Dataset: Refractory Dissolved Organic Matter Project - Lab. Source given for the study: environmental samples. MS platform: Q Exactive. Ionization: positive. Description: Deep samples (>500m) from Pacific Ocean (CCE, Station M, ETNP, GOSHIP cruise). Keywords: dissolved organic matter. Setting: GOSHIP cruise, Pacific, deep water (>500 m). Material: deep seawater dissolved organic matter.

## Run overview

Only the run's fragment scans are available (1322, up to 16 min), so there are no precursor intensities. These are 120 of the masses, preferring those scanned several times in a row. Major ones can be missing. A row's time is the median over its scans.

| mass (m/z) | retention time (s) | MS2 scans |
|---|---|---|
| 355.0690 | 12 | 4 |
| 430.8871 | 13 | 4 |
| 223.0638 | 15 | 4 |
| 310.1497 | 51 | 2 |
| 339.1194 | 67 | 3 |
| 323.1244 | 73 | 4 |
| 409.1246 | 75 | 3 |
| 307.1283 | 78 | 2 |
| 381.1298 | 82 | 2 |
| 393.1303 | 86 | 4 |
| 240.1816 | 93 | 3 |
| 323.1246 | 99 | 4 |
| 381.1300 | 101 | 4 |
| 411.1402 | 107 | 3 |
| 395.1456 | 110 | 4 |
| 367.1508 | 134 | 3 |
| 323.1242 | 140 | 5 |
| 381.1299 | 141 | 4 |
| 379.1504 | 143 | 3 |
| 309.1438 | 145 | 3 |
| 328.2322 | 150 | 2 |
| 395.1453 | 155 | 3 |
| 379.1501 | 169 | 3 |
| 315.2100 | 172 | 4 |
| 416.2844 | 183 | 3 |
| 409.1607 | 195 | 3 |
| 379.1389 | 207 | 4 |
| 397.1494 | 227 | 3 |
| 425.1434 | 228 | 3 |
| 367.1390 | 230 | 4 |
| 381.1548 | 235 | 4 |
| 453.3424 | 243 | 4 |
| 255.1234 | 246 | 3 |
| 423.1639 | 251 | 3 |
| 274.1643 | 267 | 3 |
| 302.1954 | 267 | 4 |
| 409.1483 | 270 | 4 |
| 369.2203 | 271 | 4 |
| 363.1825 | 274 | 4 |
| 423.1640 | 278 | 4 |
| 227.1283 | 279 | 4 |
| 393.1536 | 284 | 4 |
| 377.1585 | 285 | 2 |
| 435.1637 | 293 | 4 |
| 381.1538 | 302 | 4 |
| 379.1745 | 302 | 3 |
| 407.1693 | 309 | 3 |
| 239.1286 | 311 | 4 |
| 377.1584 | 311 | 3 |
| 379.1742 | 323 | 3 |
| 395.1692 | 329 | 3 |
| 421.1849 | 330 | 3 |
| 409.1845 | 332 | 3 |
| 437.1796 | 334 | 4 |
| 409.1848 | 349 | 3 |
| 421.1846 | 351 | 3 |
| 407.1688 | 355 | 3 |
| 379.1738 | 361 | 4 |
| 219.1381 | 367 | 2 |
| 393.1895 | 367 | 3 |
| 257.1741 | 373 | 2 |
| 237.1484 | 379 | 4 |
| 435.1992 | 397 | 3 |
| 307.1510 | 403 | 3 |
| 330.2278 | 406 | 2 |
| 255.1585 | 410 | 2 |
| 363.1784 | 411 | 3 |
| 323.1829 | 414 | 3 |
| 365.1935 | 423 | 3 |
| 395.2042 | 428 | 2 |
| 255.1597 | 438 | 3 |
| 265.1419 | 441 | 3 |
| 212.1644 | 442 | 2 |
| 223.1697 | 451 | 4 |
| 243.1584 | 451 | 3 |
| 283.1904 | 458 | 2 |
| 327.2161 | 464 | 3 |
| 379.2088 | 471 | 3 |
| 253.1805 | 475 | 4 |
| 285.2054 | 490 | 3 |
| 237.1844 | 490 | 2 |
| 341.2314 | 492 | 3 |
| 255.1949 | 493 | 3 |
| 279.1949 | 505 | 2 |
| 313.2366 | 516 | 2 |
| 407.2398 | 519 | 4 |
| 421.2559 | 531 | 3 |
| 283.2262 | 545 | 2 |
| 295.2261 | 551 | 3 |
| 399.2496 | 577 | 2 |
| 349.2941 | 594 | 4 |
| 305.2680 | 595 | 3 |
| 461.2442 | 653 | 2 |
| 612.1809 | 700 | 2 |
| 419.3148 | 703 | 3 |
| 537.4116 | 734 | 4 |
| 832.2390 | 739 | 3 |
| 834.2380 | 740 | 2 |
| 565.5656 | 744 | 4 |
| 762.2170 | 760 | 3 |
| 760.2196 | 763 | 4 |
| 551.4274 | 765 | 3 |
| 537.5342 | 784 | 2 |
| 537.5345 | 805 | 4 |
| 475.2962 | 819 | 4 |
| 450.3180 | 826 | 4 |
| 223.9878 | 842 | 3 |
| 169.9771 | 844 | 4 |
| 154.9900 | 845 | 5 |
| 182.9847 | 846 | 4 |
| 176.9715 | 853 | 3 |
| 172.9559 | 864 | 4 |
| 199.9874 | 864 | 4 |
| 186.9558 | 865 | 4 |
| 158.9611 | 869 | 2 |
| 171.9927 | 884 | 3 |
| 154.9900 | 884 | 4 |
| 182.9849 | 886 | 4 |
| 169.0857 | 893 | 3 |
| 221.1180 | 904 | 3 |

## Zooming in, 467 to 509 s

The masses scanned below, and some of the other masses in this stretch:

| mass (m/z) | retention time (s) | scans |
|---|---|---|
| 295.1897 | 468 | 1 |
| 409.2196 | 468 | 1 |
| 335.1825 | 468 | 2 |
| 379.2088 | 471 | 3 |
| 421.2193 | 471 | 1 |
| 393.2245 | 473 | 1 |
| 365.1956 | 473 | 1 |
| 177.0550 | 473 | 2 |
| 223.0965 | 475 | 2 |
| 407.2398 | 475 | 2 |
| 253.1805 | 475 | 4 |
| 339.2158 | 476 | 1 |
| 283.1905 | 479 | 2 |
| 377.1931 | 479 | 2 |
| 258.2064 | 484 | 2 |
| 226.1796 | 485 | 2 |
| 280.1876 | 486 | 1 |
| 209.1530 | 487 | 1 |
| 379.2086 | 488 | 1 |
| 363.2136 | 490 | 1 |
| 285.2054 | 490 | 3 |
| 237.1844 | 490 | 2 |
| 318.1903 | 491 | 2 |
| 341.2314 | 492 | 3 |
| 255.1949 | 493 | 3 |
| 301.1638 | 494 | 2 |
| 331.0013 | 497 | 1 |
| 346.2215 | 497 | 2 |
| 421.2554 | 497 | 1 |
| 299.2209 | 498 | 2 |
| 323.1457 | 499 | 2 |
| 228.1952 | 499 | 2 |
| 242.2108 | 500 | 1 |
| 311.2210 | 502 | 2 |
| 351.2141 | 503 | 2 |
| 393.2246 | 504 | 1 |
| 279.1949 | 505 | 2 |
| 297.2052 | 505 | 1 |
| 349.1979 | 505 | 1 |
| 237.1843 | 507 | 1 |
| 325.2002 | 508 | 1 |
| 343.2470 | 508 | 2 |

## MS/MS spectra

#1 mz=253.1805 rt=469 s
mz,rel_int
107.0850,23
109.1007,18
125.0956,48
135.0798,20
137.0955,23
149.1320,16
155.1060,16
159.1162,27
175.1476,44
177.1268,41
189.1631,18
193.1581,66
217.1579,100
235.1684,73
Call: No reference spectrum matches. No confident formula. Mass differences fit H2O to 235.1684, 2 H2O to 217.1579, C2H4O2 to 193.1581, CH2O2 + H2O to 189.1631. Fragments with one fitting formula: 155.1060 C9H15O2+, 149.1320 C11H17+, 137.0955 C9H13O+, 135.0798 C9H11O+, 125.0956 C8H13O+, 109.1007 C8H13+, 107.0850 C8H11+.

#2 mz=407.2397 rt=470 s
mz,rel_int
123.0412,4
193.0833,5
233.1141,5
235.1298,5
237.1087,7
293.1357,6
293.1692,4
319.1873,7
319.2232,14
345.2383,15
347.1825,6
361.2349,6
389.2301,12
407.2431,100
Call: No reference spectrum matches. No confident formula.

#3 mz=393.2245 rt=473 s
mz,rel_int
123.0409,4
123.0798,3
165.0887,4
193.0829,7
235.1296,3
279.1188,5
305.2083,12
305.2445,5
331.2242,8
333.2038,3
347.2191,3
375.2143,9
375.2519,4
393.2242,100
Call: Best ion formula, uncertain: C20H34NaO6+. Estimated probability 0.54.
Peak assignments: m/z 123.0409 C5H8NaO2+ | m/z 123.0798 C8H11O+ | m/z 165.0887 C8H14NaO2+ | m/z 193.0829 C9H14NaO3+ | m/z 235.1296 C12H20NaO3+ | m/z 279.1188 C13H20NaO5+ | m/z 305.2083 C17H30NaO3+ | m/z 305.2445 C18H34NaO2+ | m/z 333.2038 C20H29O4+ | m/z 393.2242 C20H34NaO6+ precursor

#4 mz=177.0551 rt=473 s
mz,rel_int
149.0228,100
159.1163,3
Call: [M+H-H2O]+ of C10H10O4; probably Monoethyl phthalate, CCOC(=O)c1ccccc1C(=O)O or a near isomer. Estimated probability 0.75.
Chance of each structure for C10H10O4 [M+H-H2O]+: Monoethyl phthalate, CCOC(=O)c1ccccc1C(=O)O (0.32) | none of these (0.68)
Peak assignments: m/z 149.0228 C8H5O3+

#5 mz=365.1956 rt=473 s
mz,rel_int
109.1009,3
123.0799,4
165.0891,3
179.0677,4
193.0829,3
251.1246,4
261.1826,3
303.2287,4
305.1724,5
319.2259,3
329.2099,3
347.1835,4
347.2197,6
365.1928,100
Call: Best ion formula, uncertain: C20H29O6+.

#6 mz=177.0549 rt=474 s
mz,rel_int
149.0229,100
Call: Best ion formula, uncertain: C10H9O3+. A better scan would help confirm this. Estimated probability 0.58.
Chance of each structure for C10H10O4 [M+H-H2O]+: Monoethyl phthalate, CCOC(=O)c1ccccc1C(=O)O (0.31) | none of these (0.69)
Peak assignments: m/z 149.0229 C8H5O3+

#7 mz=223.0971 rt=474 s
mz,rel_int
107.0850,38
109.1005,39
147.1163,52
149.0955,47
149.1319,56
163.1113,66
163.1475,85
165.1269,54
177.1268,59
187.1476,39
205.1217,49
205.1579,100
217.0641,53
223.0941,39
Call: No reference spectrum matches. No confident formula. Mass differences fit C2H2O3 to 149.0955. Fragments with one fitting formula: 163.1113 C11H15O+, 149.0955 C10H13O+, 147.1163 C11H15+, 109.1005 C8H13+, 107.0850 C8H11+.

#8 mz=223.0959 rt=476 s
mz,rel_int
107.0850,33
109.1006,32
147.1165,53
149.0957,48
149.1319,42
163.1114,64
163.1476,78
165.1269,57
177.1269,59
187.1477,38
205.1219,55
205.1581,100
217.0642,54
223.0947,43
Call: Ion formula C12H15O4+; adduct and structure open. A better scan would help confirm this.

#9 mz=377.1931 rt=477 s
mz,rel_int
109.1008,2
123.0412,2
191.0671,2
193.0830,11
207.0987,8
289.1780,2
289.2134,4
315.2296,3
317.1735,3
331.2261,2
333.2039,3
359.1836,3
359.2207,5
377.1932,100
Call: Best ion formula, uncertain: C19H30NaO6+. Estimated probability 0.56.
Peak assignments: m/z 109.1008 C8H13+ | m/z 123.0412 C5H8NaO2+ | m/z 191.0671 C9H12NaO3+ | m/z 193.0830 C9H14NaO3+ | m/z 207.0987 C10H16NaO3+ | m/z 289.1780 C18H25O3+ | m/z 289.2134 C17H30NaO2+ | m/z 317.1735 C19H25O4+ | m/z 377.1932 C19H30NaO6+ precursor

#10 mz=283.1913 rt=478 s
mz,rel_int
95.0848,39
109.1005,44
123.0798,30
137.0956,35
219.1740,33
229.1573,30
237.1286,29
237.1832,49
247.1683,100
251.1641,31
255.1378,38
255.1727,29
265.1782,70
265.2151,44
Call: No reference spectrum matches. No confident formula. Mass differences fit CH4O to 251.1641, CH2O2 + H2O to 219.1740. Fragments with one fitting formula: 137.0956 C9H13O+, 123.0798 C8H11O+, 109.1005 C8H13+, 95.0848 C7H11+.

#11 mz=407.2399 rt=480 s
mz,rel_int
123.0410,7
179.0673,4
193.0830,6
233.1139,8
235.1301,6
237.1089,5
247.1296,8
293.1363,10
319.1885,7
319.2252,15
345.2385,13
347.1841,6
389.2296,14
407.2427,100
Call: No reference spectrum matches. No confident formula. Mass differences fit H2O to 389.2296.

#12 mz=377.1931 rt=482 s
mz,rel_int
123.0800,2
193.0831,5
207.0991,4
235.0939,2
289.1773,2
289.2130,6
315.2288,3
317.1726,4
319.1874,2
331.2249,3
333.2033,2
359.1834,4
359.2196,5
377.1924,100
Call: Best ion formula, uncertain: C19H30NaO6+. Estimated probability 0.56.
Peak assignments: m/z 123.0800 C8H11O+ | m/z 193.0831 C9H14NaO3+ | m/z 207.0991 C10H16NaO3+ | m/z 235.0939 C11H16NaO4+ | m/z 289.2130 C17H30NaO2+ | m/z 317.1726 C19H25O4+ | m/z 319.1874 C17H28NaO4+ | m/z 333.2033 C18H30NaO4+ | m/z 377.1924 C19H30NaO6+ precursor

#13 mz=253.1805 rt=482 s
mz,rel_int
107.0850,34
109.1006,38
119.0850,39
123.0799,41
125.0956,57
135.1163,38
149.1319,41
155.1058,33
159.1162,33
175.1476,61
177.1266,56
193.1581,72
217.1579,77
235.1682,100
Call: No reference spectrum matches. No confident formula. Mass differences fit 2 H2O to 217.1579, C2H4O2 to 193.1581. Fragments with one fitting formula: 155.1058 C9H15O2+, 149.1319 C11H17+, 135.1163 C10H15+, 125.0956 C8H13O+, 123.0799 C8H11O+, 119.0850 C9H11+, 109.1006 C8H13+, 107.0850 C8H11+.

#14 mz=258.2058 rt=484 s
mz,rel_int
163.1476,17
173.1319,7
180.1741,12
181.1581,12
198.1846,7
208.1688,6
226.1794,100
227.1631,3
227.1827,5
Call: Likely formula C14H27NO3 ([M+H]+, ion C14H28NO3+). Estimated probability 0.97. Class: Fatty Acyls.
Chance of each structure for C14H27NO3 [M+H]+: COC(=O)CCCCCCCCCCCC(N)=O (in silico) (0.09) | 14-amino-14-oxotetradecanoic acid, NC(=O)CCCCCCCCCCCCC(=O)O (in silico) (0.03) | none of these (0.88)
Peak assignments: m/z 163.1476 C12H19+ | m/z 173.1319 C13H17+ | m/z 180.1741 C12H22N+ | m/z 181.1581 C12H21O+ | m/z 198.1846 C12H24NO+ | m/z 208.1688 C13H22NO+ | m/z 226.1794 C13H24NO2+

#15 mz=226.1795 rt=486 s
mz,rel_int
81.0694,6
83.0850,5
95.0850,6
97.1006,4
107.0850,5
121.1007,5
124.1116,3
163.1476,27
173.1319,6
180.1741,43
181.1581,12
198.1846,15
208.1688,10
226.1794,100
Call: Ion formula C13H24NO2+; adduct and structure open. Estimated probability 1.00.
Peak assignments: m/z 81.0694 C6H9+ | m/z 83.0850 C6H11+ | m/z 95.0850 C7H11+ | m/z 97.1006 C7H13+ | m/z 107.0850 C8H11+ | m/z 121.1007 C9H13+ | m/z 124.1116 C8H14N+ | m/z 163.1476 C12H19+ | m/z 173.1319 C13H17+ | m/z 180.1741 C12H22N+ | m/z 181.1581 C12H21O+ | m/z 198.1846 C12H24NO+ | m/z 208.1688 C13H22NO+ | m/z 226.1794 C13H24NO2+ precursor

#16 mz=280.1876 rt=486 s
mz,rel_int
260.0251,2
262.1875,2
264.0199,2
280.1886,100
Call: Elutes with scan 14, and the two masses fit one molecule, C14H27NO3, as [M+H]+ there and [M+Na]+ here. That would make the ion C14H27NNaO3+.

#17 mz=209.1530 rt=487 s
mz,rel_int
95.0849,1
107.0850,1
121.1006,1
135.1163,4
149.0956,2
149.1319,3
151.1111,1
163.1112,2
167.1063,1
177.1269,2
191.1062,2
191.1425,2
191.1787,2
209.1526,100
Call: Ion formula C13H21O2+; adduct and structure open. Estimated probability 1.00.
Peak assignments: m/z 95.0849 C7H11+ | m/z 107.0850 C8H11+ | m/z 121.1006 C9H13+ | m/z 135.1163 C10H15+ | m/z 149.0956 C10H13O+ | m/z 149.1319 C11H17+ | m/z 151.1111 C10H15O+ | m/z 163.1112 C11H15O+ | m/z 167.1063 C10H15O2+ | m/z 177.1269 C12H17O+ | m/z 191.1425 C13H19O+ | m/z 209.1526 C13H21O2+ precursor

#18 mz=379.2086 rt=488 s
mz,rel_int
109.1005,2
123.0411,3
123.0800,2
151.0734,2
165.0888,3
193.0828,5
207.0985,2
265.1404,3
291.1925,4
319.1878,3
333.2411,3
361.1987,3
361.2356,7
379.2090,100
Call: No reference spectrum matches. No confident formula. Mass differences fit C2H4O2 to 319.1878. Fragments with one fitting formula: 123.0800 C8H11O+, 109.1005 C8H13+.

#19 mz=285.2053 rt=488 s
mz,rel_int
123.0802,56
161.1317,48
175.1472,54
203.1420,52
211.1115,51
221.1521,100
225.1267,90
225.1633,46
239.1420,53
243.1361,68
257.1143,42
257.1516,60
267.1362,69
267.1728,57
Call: Ion formula C16H29O4+; adduct and structure open. Another ion of the same compound would help confirm this.

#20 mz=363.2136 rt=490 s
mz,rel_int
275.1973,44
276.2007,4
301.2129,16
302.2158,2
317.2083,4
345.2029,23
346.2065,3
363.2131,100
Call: Likely formula C19H32O5 ([M+Na]+, ion C19H32NaO5+). Estimated probability 0.78.
Peak assignments: m/z 275.1973 C16H28NaO2+ | m/z 301.2129 C18H30NaO2+ | m/z 317.2083 C18H30NaO3+ | m/z 345.2029 C19H30NaO4+ | m/z 363.2131 C19H32NaO5+ precursor

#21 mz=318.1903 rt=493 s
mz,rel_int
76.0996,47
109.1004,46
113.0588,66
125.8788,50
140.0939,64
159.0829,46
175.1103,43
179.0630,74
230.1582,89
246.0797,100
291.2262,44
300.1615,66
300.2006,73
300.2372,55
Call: Best ion formula, uncertain: C15H28NO6+. A better scan would help confirm this.

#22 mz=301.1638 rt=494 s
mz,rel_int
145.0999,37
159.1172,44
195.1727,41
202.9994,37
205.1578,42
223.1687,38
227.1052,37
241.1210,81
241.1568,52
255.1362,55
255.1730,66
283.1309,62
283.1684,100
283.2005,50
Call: Best ion formula, uncertain: C15H25O6+. This spectrum alone may not be enough to confirm it.

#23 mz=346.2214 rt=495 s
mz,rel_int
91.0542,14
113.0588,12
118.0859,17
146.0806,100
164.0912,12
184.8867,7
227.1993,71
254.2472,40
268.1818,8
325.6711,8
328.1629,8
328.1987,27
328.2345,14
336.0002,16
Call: Best ion formula, uncertain: C17H32NO6+. A better scan would help confirm this. Estimated probability 0.72.
Chance of each structure for C17H28O6 [M+NH4]+: C=CC(=O)OCCCOCC(C)(C)COCCCOC(=O)C=C (0.12) | none of these (0.88)
Peak assignments: m/z 91.0542 C7H7+ | m/z 113.0588 C6H9O2+ | m/z 118.0859 C5H12NO2+ | m/z 146.0806 C6H12NO3+ | m/z 164.0912 C6H14NO4+ | m/z 227.1993 C14H27O2+

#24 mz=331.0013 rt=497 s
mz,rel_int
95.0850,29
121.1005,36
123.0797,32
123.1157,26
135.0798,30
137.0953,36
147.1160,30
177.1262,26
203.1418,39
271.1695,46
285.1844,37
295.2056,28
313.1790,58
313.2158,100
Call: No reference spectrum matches. No confident formula. Fragments with one fitting formula: 123.0797 C8H11O+, 121.1005 C9H13+, 95.0850 C7H11+.

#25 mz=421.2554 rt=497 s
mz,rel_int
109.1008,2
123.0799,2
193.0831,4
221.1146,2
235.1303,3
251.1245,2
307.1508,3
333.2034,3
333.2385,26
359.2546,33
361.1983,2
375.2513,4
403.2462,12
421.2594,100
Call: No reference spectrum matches. No confident formula. Fragments with one fitting formula: 123.0799 C8H11O+, 109.1008 C8H13+.

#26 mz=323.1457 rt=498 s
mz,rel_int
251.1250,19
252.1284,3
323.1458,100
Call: Best ion formula, uncertain: C15H24NaO6+. Estimated probability 0.75.
Peak assignments: m/z 251.1250 C12H20NaO4+ | m/z 323.1458 C15H24NaO6+ precursor

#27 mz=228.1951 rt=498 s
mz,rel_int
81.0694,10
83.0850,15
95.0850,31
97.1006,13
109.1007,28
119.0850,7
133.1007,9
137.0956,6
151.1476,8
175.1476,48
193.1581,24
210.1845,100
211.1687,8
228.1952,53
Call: Ion formula C13H26NO2+; adduct and structure open. Estimated probability 1.00. Class: Fatty Acyls.
Peak assignments: m/z 81.0694 C6H9+ | m/z 83.0850 C6H11+ | m/z 95.0850 C7H11+ | m/z 97.1006 C7H13+ | m/z 109.1007 C8H13+ | m/z 119.0850 C9H11+ | m/z 133.1007 C10H13+ | m/z 151.1476 C11H19+ | m/z 175.1476 C13H19+ | m/z 193.1581 C13H21O+ | m/z 210.1845 C13H24NO+ | m/z 211.1687 C13H23O2+ | m/z 228.1952 C13H26NO2+ precursor

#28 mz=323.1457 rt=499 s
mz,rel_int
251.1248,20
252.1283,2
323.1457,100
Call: Best ion formula, uncertain: C15H24NaO6+. Estimated probability 0.75.
Peak assignments: m/z 251.1248 C12H20NaO4+ | m/z 323.1457 C15H24NaO6+ precursor

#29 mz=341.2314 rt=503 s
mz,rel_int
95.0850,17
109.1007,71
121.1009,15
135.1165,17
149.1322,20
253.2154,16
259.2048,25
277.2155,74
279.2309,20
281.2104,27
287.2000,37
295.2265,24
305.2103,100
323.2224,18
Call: This mass peaks at the same time as that of scan 20, and together they fit one molecule, C19H32O5, as [M+Na]+ there and [M+H]+ here. That would make the ion C19H33O5+.
Peak assignments: m/z 95.0850 C7H11+ | m/z 109.1007 C8H13+ | m/z 121.1009 C9H13+ | m/z 135.1165 C10H15+ | m/z 149.1322 C11H17+ | m/z 253.2154 C16H29O2+ | m/z 259.2048 C18H27O+ | m/z 277.2155 C18H29O2+ | m/z 279.2309 C18H31O2+ | m/z 281.2104 C17H29O3+ | m/z 287.2000 C19H27O2+ | m/z 295.2265 C18H31O3+ | m/z 305.2103 C19H29O3+

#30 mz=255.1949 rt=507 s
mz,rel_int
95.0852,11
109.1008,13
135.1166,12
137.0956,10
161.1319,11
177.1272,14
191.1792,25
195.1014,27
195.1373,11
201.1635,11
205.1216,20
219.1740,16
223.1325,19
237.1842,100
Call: Ion formula C15H27O3+; adduct and structure open. Estimated probability 1.00.
Peak assignments: m/z 95.0852 C7H11+ | m/z 109.1008 C8H13+ | m/z 135.1166 C10H15+ | m/z 137.0956 C9H13O+ | m/z 161.1319 C12H17+ | m/z 177.1272 C12H17O+ | m/z 191.1792 C14H23+ | m/z 195.1373 C12H19O2+ | m/z 201.1635 C15H21+ | m/z 219.1740 C15H23O+ | m/z 237.1842 C15H25O2+

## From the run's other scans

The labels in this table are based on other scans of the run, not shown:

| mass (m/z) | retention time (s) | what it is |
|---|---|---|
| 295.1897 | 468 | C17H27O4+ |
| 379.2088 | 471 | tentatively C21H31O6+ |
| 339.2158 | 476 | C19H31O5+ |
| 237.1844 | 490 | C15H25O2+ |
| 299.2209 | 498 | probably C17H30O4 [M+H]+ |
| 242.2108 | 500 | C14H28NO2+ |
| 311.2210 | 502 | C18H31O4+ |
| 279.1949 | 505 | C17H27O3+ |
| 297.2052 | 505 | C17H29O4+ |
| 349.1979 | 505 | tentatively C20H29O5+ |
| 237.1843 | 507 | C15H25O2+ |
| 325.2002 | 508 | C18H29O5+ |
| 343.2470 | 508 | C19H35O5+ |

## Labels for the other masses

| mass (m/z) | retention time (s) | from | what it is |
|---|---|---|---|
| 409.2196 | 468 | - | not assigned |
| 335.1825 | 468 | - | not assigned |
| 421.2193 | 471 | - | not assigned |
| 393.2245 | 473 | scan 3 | tentatively C20H34NaO6+ |
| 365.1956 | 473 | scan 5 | tentatively C20H29O6+ |
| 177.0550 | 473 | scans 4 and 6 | likely Monoethyl phthalate or an isomer, C10H10O4 [M+H-H2O]+, usually a lab contaminant |
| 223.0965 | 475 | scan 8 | probably C12H15O4+ |
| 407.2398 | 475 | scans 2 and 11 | not assigned |
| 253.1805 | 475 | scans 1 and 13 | not assigned |
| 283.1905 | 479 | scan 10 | not assigned |
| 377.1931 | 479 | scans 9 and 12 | tentatively C19H30NaO6+ |
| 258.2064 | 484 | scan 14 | probably C14H27NO3 [M+H]+ |
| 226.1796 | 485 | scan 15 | C13H24NO2+ |
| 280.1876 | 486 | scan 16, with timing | probably [M+Na]+ of the molecule that gives 258.2064 (C14H27NO3) |
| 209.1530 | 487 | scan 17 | C13H21O2+ |
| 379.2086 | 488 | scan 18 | not assigned |
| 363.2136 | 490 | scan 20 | probably C19H32O5 [M+Na]+ |
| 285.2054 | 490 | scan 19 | probably C16H29O4+ |
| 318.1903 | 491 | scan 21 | tentatively C15H28NO6+ |
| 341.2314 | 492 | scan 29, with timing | probably [M+H]+ of the molecule that gives 363.2136 (C19H32O5) |
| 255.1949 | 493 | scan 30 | C15H27O3+ |
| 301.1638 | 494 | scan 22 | tentatively C15H25O6+ |
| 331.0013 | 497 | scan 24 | not assigned |
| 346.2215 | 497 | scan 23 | tentatively C17H32NO6+ |
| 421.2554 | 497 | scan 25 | not assigned |
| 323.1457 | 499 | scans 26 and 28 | tentatively C15H24NaO6+ |
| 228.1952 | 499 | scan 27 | C13H26NO2+ |
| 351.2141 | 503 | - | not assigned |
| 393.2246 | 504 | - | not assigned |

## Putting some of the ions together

- At 484 s, 2 masses probably come from one molecule, C14H27NO3: 258.2064 [M+H]+ and 280.1876 [M+Na]+.
- At 490 s, 2 masses probably come from one molecule, C19H32O5: 363.2136 [M+Na]+ and 341.2314 [M+H]+.